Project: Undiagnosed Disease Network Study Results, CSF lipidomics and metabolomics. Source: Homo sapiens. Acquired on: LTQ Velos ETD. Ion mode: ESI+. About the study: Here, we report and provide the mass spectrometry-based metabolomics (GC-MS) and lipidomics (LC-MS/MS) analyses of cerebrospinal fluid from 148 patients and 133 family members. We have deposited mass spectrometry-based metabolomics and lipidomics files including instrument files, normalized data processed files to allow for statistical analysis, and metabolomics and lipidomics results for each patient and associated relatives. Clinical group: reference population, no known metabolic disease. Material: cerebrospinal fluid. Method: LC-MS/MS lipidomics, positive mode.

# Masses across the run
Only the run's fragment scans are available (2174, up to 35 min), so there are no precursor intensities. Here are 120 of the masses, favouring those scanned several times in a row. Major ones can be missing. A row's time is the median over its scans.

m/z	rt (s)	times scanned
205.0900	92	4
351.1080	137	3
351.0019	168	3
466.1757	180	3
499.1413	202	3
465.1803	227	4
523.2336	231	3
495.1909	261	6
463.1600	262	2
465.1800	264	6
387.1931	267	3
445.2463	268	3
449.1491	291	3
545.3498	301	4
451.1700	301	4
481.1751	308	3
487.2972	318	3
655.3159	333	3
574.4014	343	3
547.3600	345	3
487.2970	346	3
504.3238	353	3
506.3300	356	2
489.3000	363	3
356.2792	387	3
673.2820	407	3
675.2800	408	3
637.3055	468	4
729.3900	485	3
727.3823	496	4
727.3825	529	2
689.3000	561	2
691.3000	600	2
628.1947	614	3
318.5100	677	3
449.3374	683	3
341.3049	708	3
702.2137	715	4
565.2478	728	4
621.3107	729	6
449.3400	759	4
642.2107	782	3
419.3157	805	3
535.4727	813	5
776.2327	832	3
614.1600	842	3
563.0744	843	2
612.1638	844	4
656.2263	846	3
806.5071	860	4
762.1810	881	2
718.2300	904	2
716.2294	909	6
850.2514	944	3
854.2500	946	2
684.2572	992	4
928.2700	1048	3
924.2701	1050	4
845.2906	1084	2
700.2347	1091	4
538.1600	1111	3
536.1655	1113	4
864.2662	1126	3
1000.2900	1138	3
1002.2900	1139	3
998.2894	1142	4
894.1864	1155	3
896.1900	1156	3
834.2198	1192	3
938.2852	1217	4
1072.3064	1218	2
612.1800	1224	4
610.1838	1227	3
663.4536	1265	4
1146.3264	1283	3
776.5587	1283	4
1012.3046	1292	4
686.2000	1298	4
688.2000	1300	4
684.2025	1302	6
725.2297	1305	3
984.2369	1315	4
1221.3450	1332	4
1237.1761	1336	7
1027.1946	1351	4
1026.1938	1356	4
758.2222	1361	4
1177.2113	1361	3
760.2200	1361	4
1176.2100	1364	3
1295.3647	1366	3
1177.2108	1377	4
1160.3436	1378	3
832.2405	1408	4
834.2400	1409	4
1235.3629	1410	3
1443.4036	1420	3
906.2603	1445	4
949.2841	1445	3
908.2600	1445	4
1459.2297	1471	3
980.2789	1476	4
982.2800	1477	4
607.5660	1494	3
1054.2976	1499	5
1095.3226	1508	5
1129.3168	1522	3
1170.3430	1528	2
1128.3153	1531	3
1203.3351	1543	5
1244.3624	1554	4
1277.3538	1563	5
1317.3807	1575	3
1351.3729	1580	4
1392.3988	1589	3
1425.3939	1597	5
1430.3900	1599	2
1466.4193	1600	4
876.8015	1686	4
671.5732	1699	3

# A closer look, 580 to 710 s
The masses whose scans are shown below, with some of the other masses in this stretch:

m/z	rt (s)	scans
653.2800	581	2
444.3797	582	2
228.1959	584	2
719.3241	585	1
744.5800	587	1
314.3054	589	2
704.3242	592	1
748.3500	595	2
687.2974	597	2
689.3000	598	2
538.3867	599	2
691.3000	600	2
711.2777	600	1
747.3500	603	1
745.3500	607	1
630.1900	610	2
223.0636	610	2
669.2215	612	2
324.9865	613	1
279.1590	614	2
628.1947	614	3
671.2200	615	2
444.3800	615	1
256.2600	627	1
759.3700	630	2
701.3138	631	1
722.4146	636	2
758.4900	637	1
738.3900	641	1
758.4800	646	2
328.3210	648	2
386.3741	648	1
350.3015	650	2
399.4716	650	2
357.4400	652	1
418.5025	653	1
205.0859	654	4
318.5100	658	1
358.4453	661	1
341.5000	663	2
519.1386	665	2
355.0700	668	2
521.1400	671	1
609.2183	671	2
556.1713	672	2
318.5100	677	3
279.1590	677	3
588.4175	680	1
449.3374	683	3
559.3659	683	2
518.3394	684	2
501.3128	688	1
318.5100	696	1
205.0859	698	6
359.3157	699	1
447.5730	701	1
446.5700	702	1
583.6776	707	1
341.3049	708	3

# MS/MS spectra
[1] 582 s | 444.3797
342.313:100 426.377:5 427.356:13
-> Ion formula probably C24H50N3O4+. This scan alone may not settle the call. (p = 0.69).
Annotated peaks:
  342.313 = C19H40N3O2+

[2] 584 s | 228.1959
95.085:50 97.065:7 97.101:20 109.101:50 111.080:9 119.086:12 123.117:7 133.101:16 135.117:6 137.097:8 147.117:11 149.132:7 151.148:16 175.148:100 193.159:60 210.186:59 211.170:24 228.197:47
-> The ion is C13H26NO2+. (p = 1.00).
Annotated peaks:
  228.197 = C13H26NO2+ precursor
  211.170 = C13H23O2+ loss of NH3
  210.186 = C13H24NO+ loss of H2O
  193.159 = C13H21O+ loss of H2O + NH3
  175.148 = C13H19+ loss of 2 H2O + NH3
  151.148 = C11H19+ loss of C2H7NO2
  149.132 = C11H17+
  147.117 = C11H15+
  135.117 = C10H15+
  133.101 = C10H13+
  123.117 = C9H15+
  119.086 = C9H11+
  111.080 = C7H11O+
  109.101 = C8H13+
  97.101 = C7H13+
  97.065 = C6H9O+
  95.085 = C7H11+

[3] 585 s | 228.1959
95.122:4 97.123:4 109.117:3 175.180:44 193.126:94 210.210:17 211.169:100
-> Ion formula probably C13H26NO2+. Some main peaks are unassigned, so the spectrum may be mixed.

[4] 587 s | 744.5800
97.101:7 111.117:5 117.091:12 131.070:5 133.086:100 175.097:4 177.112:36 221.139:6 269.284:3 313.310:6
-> Tentatively CCCCCCCCCCCCCCCCOCCOCCOCCOCCOCCOCCOCCOCCOCCOCCOCCO or a related isomer (C38H78O12, [M+NH4]+). (p = 0.62). Class: Organooxygen compounds.
Annotated peaks:
  313.310 = C20H41O2+
  221.139 = C10H21O5+
  177.112 = C8H17O4+
  133.086 = C6H13O3+
  131.070 = C6H11O3+
  117.091 = C6H13O2+
  111.117 = C8H15+
  97.101 = C7H13+

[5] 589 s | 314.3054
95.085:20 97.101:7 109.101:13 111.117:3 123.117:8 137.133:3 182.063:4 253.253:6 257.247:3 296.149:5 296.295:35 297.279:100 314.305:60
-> C19H39NO2, seen as [M+H]+. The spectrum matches Heptadecanoyl Ethanolamide, CCCCCCCCCCCCCCCCC(=O)NCCO (MSI level 2). Chain isomers are possible.
Annotated peaks:
  314.305 = C19H40NO2+ precursor
  297.279 = C19H37O2+ loss of NH3
  296.295 = C19H38NO+ loss of H2O
  253.253 = C17H33O+ loss of C2H7NO
  123.117 = C9H15+
  111.117 = C8H15+
  109.101 = C8H13+
  97.101 = C7H13+
  95.085 = C7H11+

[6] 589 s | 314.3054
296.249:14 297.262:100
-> The ion is C19H40NO2+. Some main peaks are unassigned, so the spectrum may be mixed.

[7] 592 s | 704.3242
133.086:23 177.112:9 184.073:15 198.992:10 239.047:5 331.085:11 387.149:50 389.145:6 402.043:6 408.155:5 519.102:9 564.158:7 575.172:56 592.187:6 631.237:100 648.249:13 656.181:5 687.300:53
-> Neutral losses: NH3 to 687.300. Fragments with one fitting formula: 133.086 C6H13O3+. Often a marker: 133.086 (polyethylene glycol unit); isomers are possible.

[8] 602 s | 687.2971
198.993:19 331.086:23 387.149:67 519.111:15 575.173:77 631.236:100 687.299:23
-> Neutral losses: C4H8 to 631.236. Formula candidates: C27H53NaO16P+ 0.11.

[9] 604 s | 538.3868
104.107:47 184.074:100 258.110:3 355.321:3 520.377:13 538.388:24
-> [M+H]+ of LPC 19:0, C27H56NO7P (rule-based lipid annotation).
Annotated peaks:
  538.388 = C27H57NO7P+ precursor
  520.377 = C27H55NO6P+ loss of H2O
  184.074 = C5H15NO4P+
  104.107 = C5H14NO+

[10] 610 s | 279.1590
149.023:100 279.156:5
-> Likely formula C16H22O4 ([M+H]+, ion C16H23O4+). (p = 0.96). Class: Benzene and substituted derivatives.
Annotated peaks:
  279.156 = C16H23O4+ precursor
  149.023 = C8H5O3+
Ranked candidates for C16H22O4 [M+H]+:
  Dibutyl phthalate, CCCCOC(=O)c1ccccc1C(=O)OCCCC 0.35
  Diisobutyl phthalate, CC(C)COC(=O)c1ccccc1C(=O)OCC(C)C 0.06
  Octyl hydrogen phthalate, CCCCCCCCOC(=O)c1ccccc1C(=O)O 0.06
  something else 0.53

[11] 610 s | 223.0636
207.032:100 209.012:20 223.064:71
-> Reads as siloxane background ion. (p = 0.95)

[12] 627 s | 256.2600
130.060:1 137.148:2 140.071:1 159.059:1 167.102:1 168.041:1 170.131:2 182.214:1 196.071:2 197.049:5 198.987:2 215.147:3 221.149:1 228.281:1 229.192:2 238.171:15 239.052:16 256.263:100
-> Unassigned.

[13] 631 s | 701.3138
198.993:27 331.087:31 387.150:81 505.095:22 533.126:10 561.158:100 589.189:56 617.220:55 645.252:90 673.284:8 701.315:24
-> Neutral losses: C4H8 to 645.252. Formula candidates: C35H50NaO13+ 0.62. The first would be C35H50O13 as [M+Na]+. Assuming C35H50NaO13+: fragment formulas: 673.284 C33H46NaO13+, 645.252 C31H42NaO13+, 617.220 C29H38NaO13+, 589.189 C27H34NaO13+, 561.158 C25H30NaO13+, 533.126 C23H26NaO13+, 505.095 C21H22NaO13+, 387.150 C14H27O12+, 331.087 C10H19O12+.

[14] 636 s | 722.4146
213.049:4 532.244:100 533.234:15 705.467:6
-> [M+Na]+ of C42H57N3O6; best candidate, uncertain: Antioxidant TH-1790, Cc1cc(C(C)(C)C)c(O)c(C)c1Cn1c(=O)n(Cc2c(C)cc(C(C)(C)C)c(O)c2C)c(=O)n(Cc2c(C)cc(C(C)(C)C)c(O)c2C)c1=O. (p = 0.53). Class: Benzene and substituted derivatives. This scan alone may not settle the call.
Ranked candidates for C42H57N3O6 [M+Na]+:
  Antioxidant TH-1790, Cc1cc(C(C)(C)C)c(O)c(C)c1Cn1c(=O)n(Cc2c(C)cc(C(C)(C)C)c(O)c2C)c(=O)n(Cc2c(C)cc(C(C)(C)C)c(O)c2C)c1=O 0.53
  CCc1cc(Cn2c(=O)n(Cc3cc(CC)c(O)c(C(C)(C)C)c3)c(=O)n(Cc3cc(CC)c(O)c(C(C)(C)C)c3)c2=O)cc(C(C)(C)C)c1O 0.03
  CC(C)c1cc(Cn2c(=O)n(Cc3cc(C(C)C)c(O)c(C(C)C)c3)c(=O)n(Cc3cc(C(C)C)c(O)c(C(C)C)c3)c2=O)cc(C(C)C)c1O 0.03
  something else 0.41

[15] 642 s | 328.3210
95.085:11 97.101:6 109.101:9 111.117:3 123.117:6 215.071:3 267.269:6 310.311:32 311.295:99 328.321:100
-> Likely NAE 18:0, CCCCCCCCCCCCCCCCCC(=O)NCCO or a close isomer (C20H41NO2, [M+H]+). (p = 0.70). Class: Organonitrogen compounds.
Annotated peaks:
  328.321 = C20H42NO2+ precursor
  311.295 = C20H39O2+ loss of NH3
  310.311 = C20H40NO+ loss of H2O
  267.269 = C18H35O+ loss of C2H7NO
  123.117 = C9H15+
  109.101 = C8H13+
  97.101 = C7H13+
  95.085 = C7H11+

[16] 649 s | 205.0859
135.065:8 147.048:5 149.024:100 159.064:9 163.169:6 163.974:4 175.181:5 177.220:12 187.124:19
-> Ion formula probably C12H13O3+. (p = 0.79).
Annotated peaks:
  149.024 = C8H5O3+ loss of C4H8

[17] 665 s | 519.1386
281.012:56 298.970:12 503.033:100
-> Reads as siloxane background ion. This scan alone may not settle the call. (p = 0.93)

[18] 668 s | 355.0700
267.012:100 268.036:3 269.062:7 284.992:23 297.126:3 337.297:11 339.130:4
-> Reads as siloxane background ion. This scan alone may not settle the call. (p = 0.93)

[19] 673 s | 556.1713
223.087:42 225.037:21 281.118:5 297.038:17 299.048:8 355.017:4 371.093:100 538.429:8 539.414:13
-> Reads as siloxane background ion. This scan alone may not settle the call. (p = 0.93)

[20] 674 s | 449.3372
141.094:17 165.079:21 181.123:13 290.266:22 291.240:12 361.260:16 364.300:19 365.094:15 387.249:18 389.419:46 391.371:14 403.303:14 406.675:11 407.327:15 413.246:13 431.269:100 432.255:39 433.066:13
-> Ion formula probably C26H45N2O4+. This scan alone may not settle the call. Some main peaks are unassigned, so the spectrum may be mixed.

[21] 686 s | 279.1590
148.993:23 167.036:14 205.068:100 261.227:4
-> The ion is C16H23O4+. This scan alone may not settle the call. Some main peaks are unassigned, so the spectrum may be mixed.

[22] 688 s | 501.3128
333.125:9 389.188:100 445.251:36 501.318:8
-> Likely formula C30H45O4P ([M+H]+, ion C30H46O4P+). (p = 0.78).
Annotated peaks:
  501.318 = C30H46O4P+ precursor
  445.251 = C26H38O4P+ loss of C4H8
  389.188 = C22H30O4P+
  333.125 = C18H22O4P+
Ranked candidates for C30H45O4P [M+H]+:
  CC1c2cc(C(C)(C)C)cc(C(C)(C)C)c2OP(=O)(O)Oc2c1cc(C(C)(C)C)cc2C(C)(C)C 0.22
  Cc1c(C(C)(C)C)cc(C(C)(C)C)c2c1-c1c(C)c(C(C)(C)C)cc(C(C)(C)C)c1OP(=O)(O)O2 0.06
  CC(C)(C)c1cc2c(c(C(C)(C)C)c1)OP(=O)(O)Oc1c(cc(C(C)(C)C)cc1C(C)(C)C)CC2 0.04
  something else 0.68

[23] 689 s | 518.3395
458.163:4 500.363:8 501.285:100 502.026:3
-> Ion formula probably C30H49NO4P+. This ion alone may not settle the call.

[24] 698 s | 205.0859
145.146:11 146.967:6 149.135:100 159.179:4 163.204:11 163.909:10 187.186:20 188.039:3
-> Ion formula probably C12H13O3+. Some main peaks are unassigned, so the spectrum may be mixed.

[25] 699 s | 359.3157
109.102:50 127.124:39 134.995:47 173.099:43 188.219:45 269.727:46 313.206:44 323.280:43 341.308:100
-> Ion formula probably C21H43O4+.

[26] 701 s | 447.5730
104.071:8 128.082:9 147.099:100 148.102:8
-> Fragments with one fitting formula: 128.082 C5H10N3O+, 104.071 C4H10NO2+.

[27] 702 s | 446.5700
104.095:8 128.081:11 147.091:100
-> Reads as siloxane background ion. This scan alone may not settle the call. (p = 0.93)

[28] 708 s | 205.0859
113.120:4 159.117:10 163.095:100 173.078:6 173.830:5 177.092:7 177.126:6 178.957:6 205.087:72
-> The ion is C12H13O3+. This scan alone may not settle the call.

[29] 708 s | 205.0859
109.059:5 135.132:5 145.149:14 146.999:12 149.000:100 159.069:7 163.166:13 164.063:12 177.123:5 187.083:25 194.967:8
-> Ion formula probably C12H13O3+. This scan alone may not settle the call. Some main peaks are unassigned, so the spectrum may be mixed.

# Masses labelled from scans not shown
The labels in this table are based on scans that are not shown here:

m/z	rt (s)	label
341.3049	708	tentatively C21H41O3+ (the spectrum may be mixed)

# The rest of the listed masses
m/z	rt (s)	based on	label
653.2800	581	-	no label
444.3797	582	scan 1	tentatively C24H50N3O4+
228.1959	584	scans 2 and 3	C13H26NO2+
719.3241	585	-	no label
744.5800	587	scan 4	tentatively CCCCCCCCCCCCCCCCOCCOCCOCCOCCOCCOCCOCCOCCOCCOCCOCCO or an isomer, C38H78O12 [M+NH4]+, usually a lab contaminant
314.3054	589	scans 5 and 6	putatively Heptadecanoyl Ethanolamide or an isomer, C19H39NO2 [M+H]+
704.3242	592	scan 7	no label
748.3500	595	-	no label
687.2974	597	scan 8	no label
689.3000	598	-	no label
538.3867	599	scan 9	LPC 19:0, C27H56NO7P [M+H]+
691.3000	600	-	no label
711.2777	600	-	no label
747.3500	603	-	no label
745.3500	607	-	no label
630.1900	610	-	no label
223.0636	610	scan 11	probably a siloxane background ion
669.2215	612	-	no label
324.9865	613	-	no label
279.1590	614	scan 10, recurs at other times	probably C16H22O4 [M+H]+ (perhaps background, or a peak's tail)
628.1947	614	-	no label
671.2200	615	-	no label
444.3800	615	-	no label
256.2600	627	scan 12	no label
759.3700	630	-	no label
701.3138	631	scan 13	no label
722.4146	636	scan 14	tentatively Antioxidant TH-1790, C42H57N3O6 [M+Na]+, usually a lab contaminant
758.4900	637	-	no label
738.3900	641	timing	probably [M+K]+ of the molecule that gives 722.4146 (tentatively Antioxidant TH-1790), usually a lab contaminant
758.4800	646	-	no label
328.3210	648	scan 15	likely NAE 18:0 or an isomer, C20H41NO2 [M+H]+
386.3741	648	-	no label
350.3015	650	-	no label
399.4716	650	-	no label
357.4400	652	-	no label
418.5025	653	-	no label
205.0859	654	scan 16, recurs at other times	tentatively C12H13O3+ (perhaps background, or a peak's tail)
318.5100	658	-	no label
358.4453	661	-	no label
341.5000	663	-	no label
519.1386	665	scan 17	probably a siloxane background ion
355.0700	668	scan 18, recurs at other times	probably a siloxane background ion (perhaps background, or a peak's tail)
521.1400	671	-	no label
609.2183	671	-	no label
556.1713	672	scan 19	probably a siloxane background ion
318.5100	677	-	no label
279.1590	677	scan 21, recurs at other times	probably C16H23O4+ (the spectrum may be mixed) (perhaps background, or a peak's tail)
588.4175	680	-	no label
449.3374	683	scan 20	tentatively C26H45N2O4+ (the spectrum may be mixed)
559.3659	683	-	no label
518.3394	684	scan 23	tentatively C30H49NO4P+
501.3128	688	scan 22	probably C30H45O4P [M+H]+
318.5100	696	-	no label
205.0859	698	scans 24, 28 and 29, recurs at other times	tentatively C12H13O3+ (the spectrum may be mixed) (perhaps background, or a peak's tail)
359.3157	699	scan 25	tentatively C21H43O4+
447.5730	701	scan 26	no label
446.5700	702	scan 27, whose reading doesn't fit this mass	no label
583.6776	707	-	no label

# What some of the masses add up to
- At 636 s, 2 masses probably come from one molecule, tentatively Antioxidant TH-1790 (C42H57N3O6), usually a lab contaminant: 722.4146 [M+Na]+ and 738.3900 [M+K]+.